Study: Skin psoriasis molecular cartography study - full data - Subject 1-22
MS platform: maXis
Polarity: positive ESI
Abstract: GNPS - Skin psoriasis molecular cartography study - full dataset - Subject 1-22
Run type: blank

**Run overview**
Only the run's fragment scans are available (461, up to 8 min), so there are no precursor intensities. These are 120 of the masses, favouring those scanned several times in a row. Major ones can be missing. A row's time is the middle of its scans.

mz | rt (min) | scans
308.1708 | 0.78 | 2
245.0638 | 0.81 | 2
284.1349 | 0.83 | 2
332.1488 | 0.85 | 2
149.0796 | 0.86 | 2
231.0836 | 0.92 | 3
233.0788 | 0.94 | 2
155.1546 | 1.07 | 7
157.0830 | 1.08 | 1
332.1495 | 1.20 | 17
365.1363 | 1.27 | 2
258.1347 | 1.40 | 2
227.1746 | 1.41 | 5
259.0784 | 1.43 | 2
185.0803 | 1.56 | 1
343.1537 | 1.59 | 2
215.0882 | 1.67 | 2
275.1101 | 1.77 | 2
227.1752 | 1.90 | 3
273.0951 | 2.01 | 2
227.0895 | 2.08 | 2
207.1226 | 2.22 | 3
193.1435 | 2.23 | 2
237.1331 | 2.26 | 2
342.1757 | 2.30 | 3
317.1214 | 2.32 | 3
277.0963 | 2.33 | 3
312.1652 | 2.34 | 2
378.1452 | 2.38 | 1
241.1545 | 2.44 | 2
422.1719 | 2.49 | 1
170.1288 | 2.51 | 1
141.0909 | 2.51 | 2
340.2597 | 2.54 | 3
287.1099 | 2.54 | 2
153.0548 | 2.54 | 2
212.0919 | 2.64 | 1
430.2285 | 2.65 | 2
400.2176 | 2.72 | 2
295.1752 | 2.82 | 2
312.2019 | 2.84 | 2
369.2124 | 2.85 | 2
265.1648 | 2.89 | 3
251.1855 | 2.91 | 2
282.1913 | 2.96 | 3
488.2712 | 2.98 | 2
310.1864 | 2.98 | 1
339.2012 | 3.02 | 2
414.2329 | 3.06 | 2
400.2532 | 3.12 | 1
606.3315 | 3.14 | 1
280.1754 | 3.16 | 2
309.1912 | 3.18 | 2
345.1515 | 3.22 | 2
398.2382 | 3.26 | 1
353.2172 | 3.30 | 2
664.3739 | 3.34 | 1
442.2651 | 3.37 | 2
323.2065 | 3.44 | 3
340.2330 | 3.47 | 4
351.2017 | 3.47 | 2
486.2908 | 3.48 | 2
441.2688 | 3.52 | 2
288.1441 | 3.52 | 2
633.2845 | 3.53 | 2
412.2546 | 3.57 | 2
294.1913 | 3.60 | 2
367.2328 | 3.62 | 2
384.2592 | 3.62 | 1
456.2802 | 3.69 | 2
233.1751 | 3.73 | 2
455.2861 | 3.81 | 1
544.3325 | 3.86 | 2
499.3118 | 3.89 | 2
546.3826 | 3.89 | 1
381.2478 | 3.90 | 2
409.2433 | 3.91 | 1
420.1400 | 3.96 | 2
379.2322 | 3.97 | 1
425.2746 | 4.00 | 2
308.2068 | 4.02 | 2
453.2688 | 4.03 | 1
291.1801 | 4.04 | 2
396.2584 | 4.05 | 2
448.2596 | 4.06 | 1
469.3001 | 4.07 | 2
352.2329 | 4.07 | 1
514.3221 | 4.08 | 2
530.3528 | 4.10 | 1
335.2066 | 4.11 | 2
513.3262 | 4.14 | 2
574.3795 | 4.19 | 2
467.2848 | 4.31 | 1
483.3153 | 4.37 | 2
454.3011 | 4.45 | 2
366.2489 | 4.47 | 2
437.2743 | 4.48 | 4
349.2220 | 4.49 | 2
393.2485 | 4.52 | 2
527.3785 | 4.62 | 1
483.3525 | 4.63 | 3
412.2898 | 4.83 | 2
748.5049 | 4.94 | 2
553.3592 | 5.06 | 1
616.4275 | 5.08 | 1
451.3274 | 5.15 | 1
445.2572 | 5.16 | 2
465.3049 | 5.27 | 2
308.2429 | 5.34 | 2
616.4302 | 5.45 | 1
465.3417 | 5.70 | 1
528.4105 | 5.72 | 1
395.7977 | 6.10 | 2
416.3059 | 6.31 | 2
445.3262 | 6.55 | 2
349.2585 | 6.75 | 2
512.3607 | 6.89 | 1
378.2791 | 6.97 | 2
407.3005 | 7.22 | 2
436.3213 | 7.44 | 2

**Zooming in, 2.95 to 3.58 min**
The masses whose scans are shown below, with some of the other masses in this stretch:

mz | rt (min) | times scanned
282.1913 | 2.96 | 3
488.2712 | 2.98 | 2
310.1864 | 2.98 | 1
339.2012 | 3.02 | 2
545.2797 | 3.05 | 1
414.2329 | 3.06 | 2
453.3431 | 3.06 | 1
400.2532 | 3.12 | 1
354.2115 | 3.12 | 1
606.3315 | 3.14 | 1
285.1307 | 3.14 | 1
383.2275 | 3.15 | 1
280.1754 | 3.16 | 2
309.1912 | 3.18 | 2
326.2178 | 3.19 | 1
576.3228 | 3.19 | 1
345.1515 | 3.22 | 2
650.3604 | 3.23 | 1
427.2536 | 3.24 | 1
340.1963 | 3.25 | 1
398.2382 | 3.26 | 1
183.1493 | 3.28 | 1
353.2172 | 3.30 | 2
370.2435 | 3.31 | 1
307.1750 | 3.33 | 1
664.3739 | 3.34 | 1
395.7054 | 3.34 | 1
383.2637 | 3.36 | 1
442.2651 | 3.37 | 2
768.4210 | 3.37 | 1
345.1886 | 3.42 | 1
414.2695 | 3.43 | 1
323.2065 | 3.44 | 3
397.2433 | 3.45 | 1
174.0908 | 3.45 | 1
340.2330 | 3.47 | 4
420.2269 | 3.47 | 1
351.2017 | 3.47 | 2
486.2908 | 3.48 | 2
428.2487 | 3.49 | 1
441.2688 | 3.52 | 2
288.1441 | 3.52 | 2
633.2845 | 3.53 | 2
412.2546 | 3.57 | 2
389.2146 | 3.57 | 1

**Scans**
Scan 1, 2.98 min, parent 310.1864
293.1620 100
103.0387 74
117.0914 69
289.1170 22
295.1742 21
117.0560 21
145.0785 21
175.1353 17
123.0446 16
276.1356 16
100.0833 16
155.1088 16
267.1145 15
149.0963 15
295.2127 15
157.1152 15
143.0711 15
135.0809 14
Small ions: 135.0809 C9H11O+, 123.0446 C7H7O2+, 103.0387 C4H7O3+.

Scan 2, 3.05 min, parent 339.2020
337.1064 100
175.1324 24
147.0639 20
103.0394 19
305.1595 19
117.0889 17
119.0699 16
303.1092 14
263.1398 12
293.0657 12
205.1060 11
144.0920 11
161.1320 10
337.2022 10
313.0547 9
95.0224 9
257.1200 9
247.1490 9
Ion formula C15H31O8+; adduct and structure open. A better scan would help confirm this.

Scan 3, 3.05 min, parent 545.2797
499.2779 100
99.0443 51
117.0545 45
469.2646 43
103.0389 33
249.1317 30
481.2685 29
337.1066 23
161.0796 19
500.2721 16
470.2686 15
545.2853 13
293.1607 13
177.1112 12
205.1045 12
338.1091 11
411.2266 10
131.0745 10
Tentative formulas, best first: C24H41N4O10+, score 0.09. Small ions: 117.0545 C5H9O3+, 103.0389 C4H7O3+.

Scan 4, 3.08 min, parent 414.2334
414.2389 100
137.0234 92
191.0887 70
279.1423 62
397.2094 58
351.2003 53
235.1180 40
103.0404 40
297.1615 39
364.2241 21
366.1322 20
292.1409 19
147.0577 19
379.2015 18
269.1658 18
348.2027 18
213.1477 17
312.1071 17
No annotation.

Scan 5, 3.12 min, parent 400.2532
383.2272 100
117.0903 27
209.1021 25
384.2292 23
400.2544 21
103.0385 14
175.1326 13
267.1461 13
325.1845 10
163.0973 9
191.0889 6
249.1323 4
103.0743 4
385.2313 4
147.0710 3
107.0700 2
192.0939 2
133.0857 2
Tentative formulas, best first: C17H38NO9+, score 0.66. The first would be C17H34O9 as [M+NH4]+. If C17H38NO9+: fragments: 383.2272 C17H35O9+, 325.1845 C14H29O8+, 209.1021 C8H17O6+, 163.0973 C7H15O4+, 117.0903 C6H13O2+, 103.0743 C5H11O2+, 103.0385 C4H7O3+. Neutral losses: NH3 to 383.2272.

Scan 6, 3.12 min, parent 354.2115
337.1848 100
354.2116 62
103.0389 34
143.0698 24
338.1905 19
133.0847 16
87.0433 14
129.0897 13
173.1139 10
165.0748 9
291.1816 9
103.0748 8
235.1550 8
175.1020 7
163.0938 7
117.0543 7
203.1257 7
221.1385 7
Tentative formulas, best first: C15H32NO8+, score 0.79; C19H32NO3S+, score 0.11. The first would be C15H28O8 as [M+NH4]+. If C15H32NO8+: assigned ions: 337.1848 C15H29O8+, 291.1816 C14H27O6+, 235.1550 C11H23O5+, 221.1385 C10H21O5+, 165.0748 C6H13O5+, 143.0698 C7H11O3+, 133.0847 C6H13O3+, 129.0897 C7H13O2+, 117.0543 C5H9O3+, 103.0748 C5H11O2+, 103.0389 C4H7O3+, 87.0433 C4H7O2+. Neutral losses: NH3 to 337.1848.

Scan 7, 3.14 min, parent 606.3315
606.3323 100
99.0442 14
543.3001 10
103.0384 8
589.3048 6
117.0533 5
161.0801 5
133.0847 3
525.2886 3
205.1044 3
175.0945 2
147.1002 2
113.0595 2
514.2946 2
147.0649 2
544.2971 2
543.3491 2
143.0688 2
Best ion formula, uncertain: C25H52NO15+. The call may need more than this one scan.
Chance of each structure for C25H48O15 [M+NH4]+: 0.08 O=COCCOCCOCCOCCOCCOCCOCCOCCOCCOCCOCCOCC(=O)O (in silico); 0.04 COC(=O)COCCOCCOCCOCCOCCOCCOCCOCCOCCOCCOCC(=O)O; 0.88 other
Assigned peaks: 99.0442 = C5H7O2+; 103.0384 = C4H7O3+; 113.0595 = C6H9O2+; 117.0533 = C5H9O3+; 133.0847 = C6H13O3+; 147.0649 = C6H11O4+; 147.1002 = C7H15O3+; 161.0801 = C7H13O4+; 525.2886 = C24H45O12+; 543.3001 = C24H47O13+ (CH5NO2 lost); 544.2971 = C23H46NO13+ (C2H6O2 lost); 589.3048 = C25H49O15+ (NH3 lost); 606.3323 = precursor

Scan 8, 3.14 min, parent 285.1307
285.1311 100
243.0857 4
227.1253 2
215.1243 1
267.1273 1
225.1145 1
Best ion formula, uncertain: C12H22NaO6+. A better scan would help confirm this.

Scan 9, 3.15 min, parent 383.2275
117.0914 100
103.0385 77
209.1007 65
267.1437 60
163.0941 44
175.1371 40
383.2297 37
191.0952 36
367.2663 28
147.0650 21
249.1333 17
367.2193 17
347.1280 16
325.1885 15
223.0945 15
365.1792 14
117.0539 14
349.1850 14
Small ions: 117.0539 C5H9O3+, 103.0385 C4H7O3+.

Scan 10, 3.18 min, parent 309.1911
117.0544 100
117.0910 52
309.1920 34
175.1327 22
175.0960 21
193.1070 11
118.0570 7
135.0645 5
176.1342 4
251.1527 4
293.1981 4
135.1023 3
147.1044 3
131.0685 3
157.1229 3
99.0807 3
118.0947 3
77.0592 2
Likely formula C14H28O7 ([M+H]+, ion C14H29O7+).
Assigned peaks: 117.0544 = C5H9O3+; 117.0910 = C6H13O2+; 135.0645 = C5H11O4+; 175.0960 = C8H15O4+; 193.1070 = C8H17O5+; 309.1920 = precursor

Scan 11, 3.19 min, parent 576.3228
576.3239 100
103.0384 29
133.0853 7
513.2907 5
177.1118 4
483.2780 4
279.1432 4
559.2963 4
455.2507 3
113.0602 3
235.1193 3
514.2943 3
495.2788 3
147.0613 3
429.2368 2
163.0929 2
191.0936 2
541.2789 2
Neutral losses: NH3 to 559.2963. Small ions: 103.0384 C4H7O3+.

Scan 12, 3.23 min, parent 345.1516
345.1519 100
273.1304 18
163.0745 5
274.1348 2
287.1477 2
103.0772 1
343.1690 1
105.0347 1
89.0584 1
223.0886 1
Likely formula C14H26O8 ([M+Na]+, ion C14H26NaO8+).
Assigned peaks: 163.0745 = C10H11O2+; 273.1304 = C11H22NaO6+ (C3H4O2 lost); 345.1519 = precursor

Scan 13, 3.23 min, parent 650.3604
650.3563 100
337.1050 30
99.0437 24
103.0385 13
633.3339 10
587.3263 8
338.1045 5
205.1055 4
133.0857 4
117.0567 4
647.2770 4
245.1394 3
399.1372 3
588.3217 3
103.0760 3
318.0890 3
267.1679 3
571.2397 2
Neutral losses: NH3 to 633.3339. Small ions: 103.0760 C5H11O2+, 103.0385 C4H7O3+.

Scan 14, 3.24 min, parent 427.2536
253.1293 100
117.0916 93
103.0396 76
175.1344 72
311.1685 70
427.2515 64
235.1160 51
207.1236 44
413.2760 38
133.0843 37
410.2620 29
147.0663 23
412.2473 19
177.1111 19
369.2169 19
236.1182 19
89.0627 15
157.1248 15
Likely formula C19H38O10 ([M+H]+, ion C19H39O10+).
Assigned peaks: 103.0396 = C4H7O3+; 117.0916 = C6H13O2+; 177.1111 = C8H17O4+; 207.1236 = C9H19O5+; 235.1160 = C10H19O6+; 253.1293 = C10H21O7+; 311.1685 = C13H27O8+; 427.2515 = precursor

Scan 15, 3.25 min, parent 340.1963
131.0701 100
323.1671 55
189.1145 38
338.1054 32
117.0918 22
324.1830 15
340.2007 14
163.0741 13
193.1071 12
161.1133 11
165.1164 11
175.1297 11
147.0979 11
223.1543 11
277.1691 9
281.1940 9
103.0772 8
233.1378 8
Elutes with scan 12, and together they fit one molecule, C14H26O8, as [M+Na]+ there and [M+NH4]+ here. The ion is then C14H30NO8+.
Assigned peaks: 117.0918 = C6H13O2+; 163.0741 = C10H11O2+; 189.1145 = C12H15NO+•; 193.1071 = C8H17O5+; 223.1543 = C10H23O5+; 233.1378 = C11H21O5+; 281.1940 = C13H29O6+ (CHNO2 lost)

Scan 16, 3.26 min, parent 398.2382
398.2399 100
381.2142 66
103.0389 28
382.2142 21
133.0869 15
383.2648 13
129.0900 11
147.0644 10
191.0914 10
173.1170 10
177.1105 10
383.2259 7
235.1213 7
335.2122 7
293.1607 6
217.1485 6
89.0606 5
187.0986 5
Small ions: 103.0389 C4H7O3+, 89.0606 C4H9O2+.

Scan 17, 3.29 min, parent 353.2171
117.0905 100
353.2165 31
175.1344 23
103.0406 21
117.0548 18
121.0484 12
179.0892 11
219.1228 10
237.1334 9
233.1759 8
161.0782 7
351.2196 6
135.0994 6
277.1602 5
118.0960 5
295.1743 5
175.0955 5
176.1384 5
Likely formula C16H32O8 ([M+H]+, ion C16H33O8+).
Assigned peaks: 117.0548 = C5H9O3+; 117.0905 = C6H13O2+; 121.0484 = C4H9O4+; 175.0955 = C8H15O4+; 219.1228 = C10H19O5+; 233.1759 = C12H25O4+; 237.1334 = C10H21O6+; 295.1743 = C13H27O7+ (C3H6O lost); 353.2165 = precursor

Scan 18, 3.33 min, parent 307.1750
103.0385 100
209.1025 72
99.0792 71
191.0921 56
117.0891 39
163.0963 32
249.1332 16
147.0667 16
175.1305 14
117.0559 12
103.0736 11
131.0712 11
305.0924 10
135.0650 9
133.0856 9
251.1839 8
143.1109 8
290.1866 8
Likely formula C14H26O7 ([M+H]+, ion C14H27O7+).
Assigned peaks: 99.0792 = C6H11O+; 103.0385 = C4H7O3+; 133.0856 = C6H13O3+; 135.0650 = C5H11O4+; 163.0963 = C7H15O4+; 191.0921 = C8H15O5+; 209.1025 = C8H17O6+ (C6H10O lost); 249.1332 = C11H21O6+ (C3H6O lost); 251.1839 = C12H27O5+ (C2O2 lost)

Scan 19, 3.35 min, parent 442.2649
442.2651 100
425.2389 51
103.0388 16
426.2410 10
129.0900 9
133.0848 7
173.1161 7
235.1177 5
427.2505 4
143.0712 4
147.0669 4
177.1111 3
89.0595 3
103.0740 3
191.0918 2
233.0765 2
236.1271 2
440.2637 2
Tentative formulas, best first: C19H40NO10+, score 0.80. The first would be C19H36O10 as [M+NH4]+. If C19H40NO10+: fragments: 425.2389 C19H37O10+, 236.1271 C13H18NO3+, 235.1177 C10H19O6+, 191.0918 C8H15O5+, 177.1111 C8H17O4+, 173.1161 C9H17O3+, 143.0712 C7H11O3+, 133.0848 C6H13O3+, 129.0900 C7H13O2+, 103.0740 C5H11O2+, 103.0388 C4H7O3+, 89.0595 C4H9O2+. Neutral losses: NH3 to 425.2389.

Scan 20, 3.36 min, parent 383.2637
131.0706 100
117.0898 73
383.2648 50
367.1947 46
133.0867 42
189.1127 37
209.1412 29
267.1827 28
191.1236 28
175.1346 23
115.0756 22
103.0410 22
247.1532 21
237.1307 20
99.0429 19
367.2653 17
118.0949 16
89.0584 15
Small ions: 89.0584 C4H9O2+.

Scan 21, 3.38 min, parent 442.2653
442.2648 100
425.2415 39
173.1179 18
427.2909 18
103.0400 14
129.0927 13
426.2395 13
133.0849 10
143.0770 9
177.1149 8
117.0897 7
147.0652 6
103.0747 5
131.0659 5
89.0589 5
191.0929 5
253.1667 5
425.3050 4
Small ions: 89.0589 C4H9O2+.

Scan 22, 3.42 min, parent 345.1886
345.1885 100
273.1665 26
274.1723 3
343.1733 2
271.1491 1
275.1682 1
Likely formula C15H30O7 ([M+Na]+, ion C15H30NaO7+).
Chance of each structure for C15H30O7 [M+Na]+: 0.22 CC(O)COC(C)COC(C)COC(C)COCCC(=O)O; 0.12 CC(O)COC(C)COC(C)COC(C)COC(C)C(=O)O (in silico); 0.07 CCCCOCCOCCOCCOCCOCCC(=O)O; 0.59 other
Assigned peaks: 273.1665 = C12H26NaO5+ (C3H4O2 lost); 345.1885 = precursor

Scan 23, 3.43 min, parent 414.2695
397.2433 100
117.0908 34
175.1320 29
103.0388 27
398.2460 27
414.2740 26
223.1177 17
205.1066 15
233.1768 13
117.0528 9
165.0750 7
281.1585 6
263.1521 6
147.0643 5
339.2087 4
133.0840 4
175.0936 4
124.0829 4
Likely formula C18H36O9 ([M+NH4]+, ion C18H40NO9+).
Assigned peaks: 103.0388 = C4H7O3+; 117.0908 = C6H13O2+; 147.0643 = C6H11O4+; 165.0750 = C6H13O5+; 205.1066 = C9H17O5+; 223.1177 = C9H19O6+; 233.1768 = C15H23NO+•; 281.1585 = C12H25O7+; 397.2433 = C18H37O9+ (NH3 lost); 414.2740 = precursor

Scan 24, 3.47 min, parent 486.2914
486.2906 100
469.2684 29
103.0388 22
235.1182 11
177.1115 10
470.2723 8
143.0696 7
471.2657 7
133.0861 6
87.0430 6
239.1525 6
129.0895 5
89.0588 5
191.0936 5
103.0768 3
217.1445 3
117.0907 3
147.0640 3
Ion formula C21H44NO11+; adduct and structure open. A better scan would help confirm this.
Assigned peaks: 87.0430 = C4H7O2+; 89.0588 = C4H9O2+; 103.0388 = C4H7O3+; 117.0907 = C6H13O2+; 133.0861 = C6H13O3+; 143.0696 = C7H11O3+; 147.0640 = C6H11O4+; 177.1115 = C8H17O4+; 191.0936 = C11H13NO2+•; 217.1445 = C11H21O4+; 235.1182 = C10H19O6+; 239.1525 = C13H21NO3+•; 486.2906 = precursor

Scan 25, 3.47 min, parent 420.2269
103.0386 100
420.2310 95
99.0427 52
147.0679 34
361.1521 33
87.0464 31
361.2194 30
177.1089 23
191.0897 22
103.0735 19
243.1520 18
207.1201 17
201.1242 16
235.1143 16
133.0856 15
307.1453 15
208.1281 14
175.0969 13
Neutral losses: C3H9N to 361.1521. Small ions: 103.0386 C4H7O3+.

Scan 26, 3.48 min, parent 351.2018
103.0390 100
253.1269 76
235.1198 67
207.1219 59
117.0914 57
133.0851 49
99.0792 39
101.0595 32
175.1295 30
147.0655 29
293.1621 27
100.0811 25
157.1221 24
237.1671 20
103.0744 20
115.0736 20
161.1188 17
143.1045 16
Small ions: 103.0390 C4H7O3+.

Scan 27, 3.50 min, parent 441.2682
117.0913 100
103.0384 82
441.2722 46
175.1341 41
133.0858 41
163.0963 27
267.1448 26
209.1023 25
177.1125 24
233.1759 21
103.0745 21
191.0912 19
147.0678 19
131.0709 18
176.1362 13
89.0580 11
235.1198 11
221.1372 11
Likely formula C20H40O10 ([M+H]+, ion C20H41O10+).
Assigned peaks: 103.0384 = C4H7O3+; 103.0745 = C5H11O2+; 117.0913 = C6H13O2+; 133.0858 = C6H13O3+; 163.0963 = C7H15O4+; 177.1125 = C8H17O4+; 191.0912 = C8H15O5+; 209.1023 = C8H17O6+; 221.1372 = C10H21O5+; 233.1759 = C12H25O4+; 267.1448 = C11H23O7+; 441.2722 = precursor

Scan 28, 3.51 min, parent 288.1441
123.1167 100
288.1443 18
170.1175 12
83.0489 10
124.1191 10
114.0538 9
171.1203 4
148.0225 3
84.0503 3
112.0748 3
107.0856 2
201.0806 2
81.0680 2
Best ion formula, uncertain: C13H22NO6+.
Assigned peaks: 83.0489 = C5H7O+; 114.0538 = C5H8NO2+; 123.1167 = C9H15+; 170.1175 = C9H16NO2+; 288.1443 = precursor

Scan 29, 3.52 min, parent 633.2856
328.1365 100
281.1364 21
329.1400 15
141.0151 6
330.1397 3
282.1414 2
Tentative formulas, best first: C31H46NaO12+, score 0.17.

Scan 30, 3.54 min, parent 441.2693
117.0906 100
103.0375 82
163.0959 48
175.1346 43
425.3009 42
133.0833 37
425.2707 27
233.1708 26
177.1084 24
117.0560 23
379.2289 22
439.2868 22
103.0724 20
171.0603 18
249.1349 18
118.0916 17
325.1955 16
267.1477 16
Ion formula C20H41O10+; adduct and structure open. A better scan would help confirm this.

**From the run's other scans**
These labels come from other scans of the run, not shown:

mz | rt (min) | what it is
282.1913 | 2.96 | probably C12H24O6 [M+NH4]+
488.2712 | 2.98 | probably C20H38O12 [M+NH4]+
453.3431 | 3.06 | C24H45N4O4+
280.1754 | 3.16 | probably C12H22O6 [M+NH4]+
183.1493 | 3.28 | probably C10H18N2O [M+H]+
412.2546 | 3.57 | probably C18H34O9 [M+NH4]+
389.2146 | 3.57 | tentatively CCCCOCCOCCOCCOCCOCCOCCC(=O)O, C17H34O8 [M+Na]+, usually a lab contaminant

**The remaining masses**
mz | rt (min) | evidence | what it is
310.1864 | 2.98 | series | likely a PEG-type polymer or detergent, in a series with steps of C2H4O
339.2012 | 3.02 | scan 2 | probably C15H31O8+, in a PEG-type series, so probably a contaminant
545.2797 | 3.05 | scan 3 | unassigned
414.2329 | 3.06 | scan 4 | unassigned
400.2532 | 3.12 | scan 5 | unassigned
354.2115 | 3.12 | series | likely a PEG-type polymer or detergent, in a series with steps of C2H4O
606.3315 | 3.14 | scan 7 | tentatively C25H52NO15+
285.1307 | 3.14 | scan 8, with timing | probably [M+Na]+ of the molecule that gives 280.1754 (C12H22O6)
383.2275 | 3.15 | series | likely a PEG-type polymer or detergent, in a series with steps of C2H4O
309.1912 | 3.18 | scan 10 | probably C14H28O7 [M+H]+
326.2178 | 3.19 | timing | probably [M+NH4]+ of the molecule that gives 309.1912 (C14H28O7)
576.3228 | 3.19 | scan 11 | unassigned
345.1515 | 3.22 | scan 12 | probably C14H26O8 [M+Na]+
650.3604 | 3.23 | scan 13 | unassigned
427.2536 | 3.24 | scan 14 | probably C19H38O10 [M+H]+, in a PEG-type series, so probably a contaminant
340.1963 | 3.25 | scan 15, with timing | probably [M+NH4]+ of the molecule that gives 345.1515 (C14H26O8)
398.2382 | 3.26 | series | likely a PEG-type polymer or detergent, in a series with steps of C2H4O
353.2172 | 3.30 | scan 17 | probably C16H32O8 [M+H]+
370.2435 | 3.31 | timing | probably [M+NH4]+ of the molecule that gives 353.2172 (C16H32O8)
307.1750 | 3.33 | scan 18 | probably C14H26O7 [M+H]+
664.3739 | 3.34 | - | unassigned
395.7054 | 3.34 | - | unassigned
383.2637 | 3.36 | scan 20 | unassigned
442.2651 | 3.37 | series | likely a PEG-type polymer or detergent, in a series with steps of C2H4O
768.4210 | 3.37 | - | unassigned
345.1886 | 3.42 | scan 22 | probably C15H30O7 [M+Na]+
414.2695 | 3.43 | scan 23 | probably C18H36O9 [M+NH4]+
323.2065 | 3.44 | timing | probably [M+H]+ of the molecule that gives 345.1886 (C15H30O7)
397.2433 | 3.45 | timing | probably [M+H]+ of the molecule that gives 414.2695 (C18H36O9)
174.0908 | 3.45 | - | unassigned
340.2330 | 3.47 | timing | probably [M+NH4]+ of the molecule that gives 345.1886 (C15H30O7)
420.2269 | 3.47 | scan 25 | unassigned
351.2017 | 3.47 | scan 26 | unassigned
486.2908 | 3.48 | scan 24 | probably C21H44NO11+, in a PEG-type series, so probably a contaminant
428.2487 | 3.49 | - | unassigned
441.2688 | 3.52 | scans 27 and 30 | probably C20H40O10 [M+H]+
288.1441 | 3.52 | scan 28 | tentatively C13H22NO6+
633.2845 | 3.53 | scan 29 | unassigned

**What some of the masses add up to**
- At 3.16 min, 2 masses probably come from one molecule, C12H22O6: 280.1754 [M+NH4]+ and 285.1307 [M+Na]+.
- At 3.18 min, 2 masses probably come from one molecule, C14H28O7: 309.1912 [M+H]+ and 326.2178 [M+NH4]+.
- At 3.22 min, 2 masses probably come from one molecule, C14H26O8: 345.1515 [M+Na]+ and 340.1963 [M+NH4]+.
- At 3.30 min, 2 masses probably come from one molecule, C16H32O8: 353.2172 [M+H]+ and 370.2435 [M+NH4]+.
- At 3.42 min, 3 masses probably come from one molecule, C15H30O7: 345.1886 [M+Na]+, 323.2065 [M+H]+ and 340.2330 [M+NH4]+.
- At 3.43 min, 2 masses probably come from one molecule, C18H36O9: 414.2695 [M+NH4]+ and 397.2433 [M+H]+.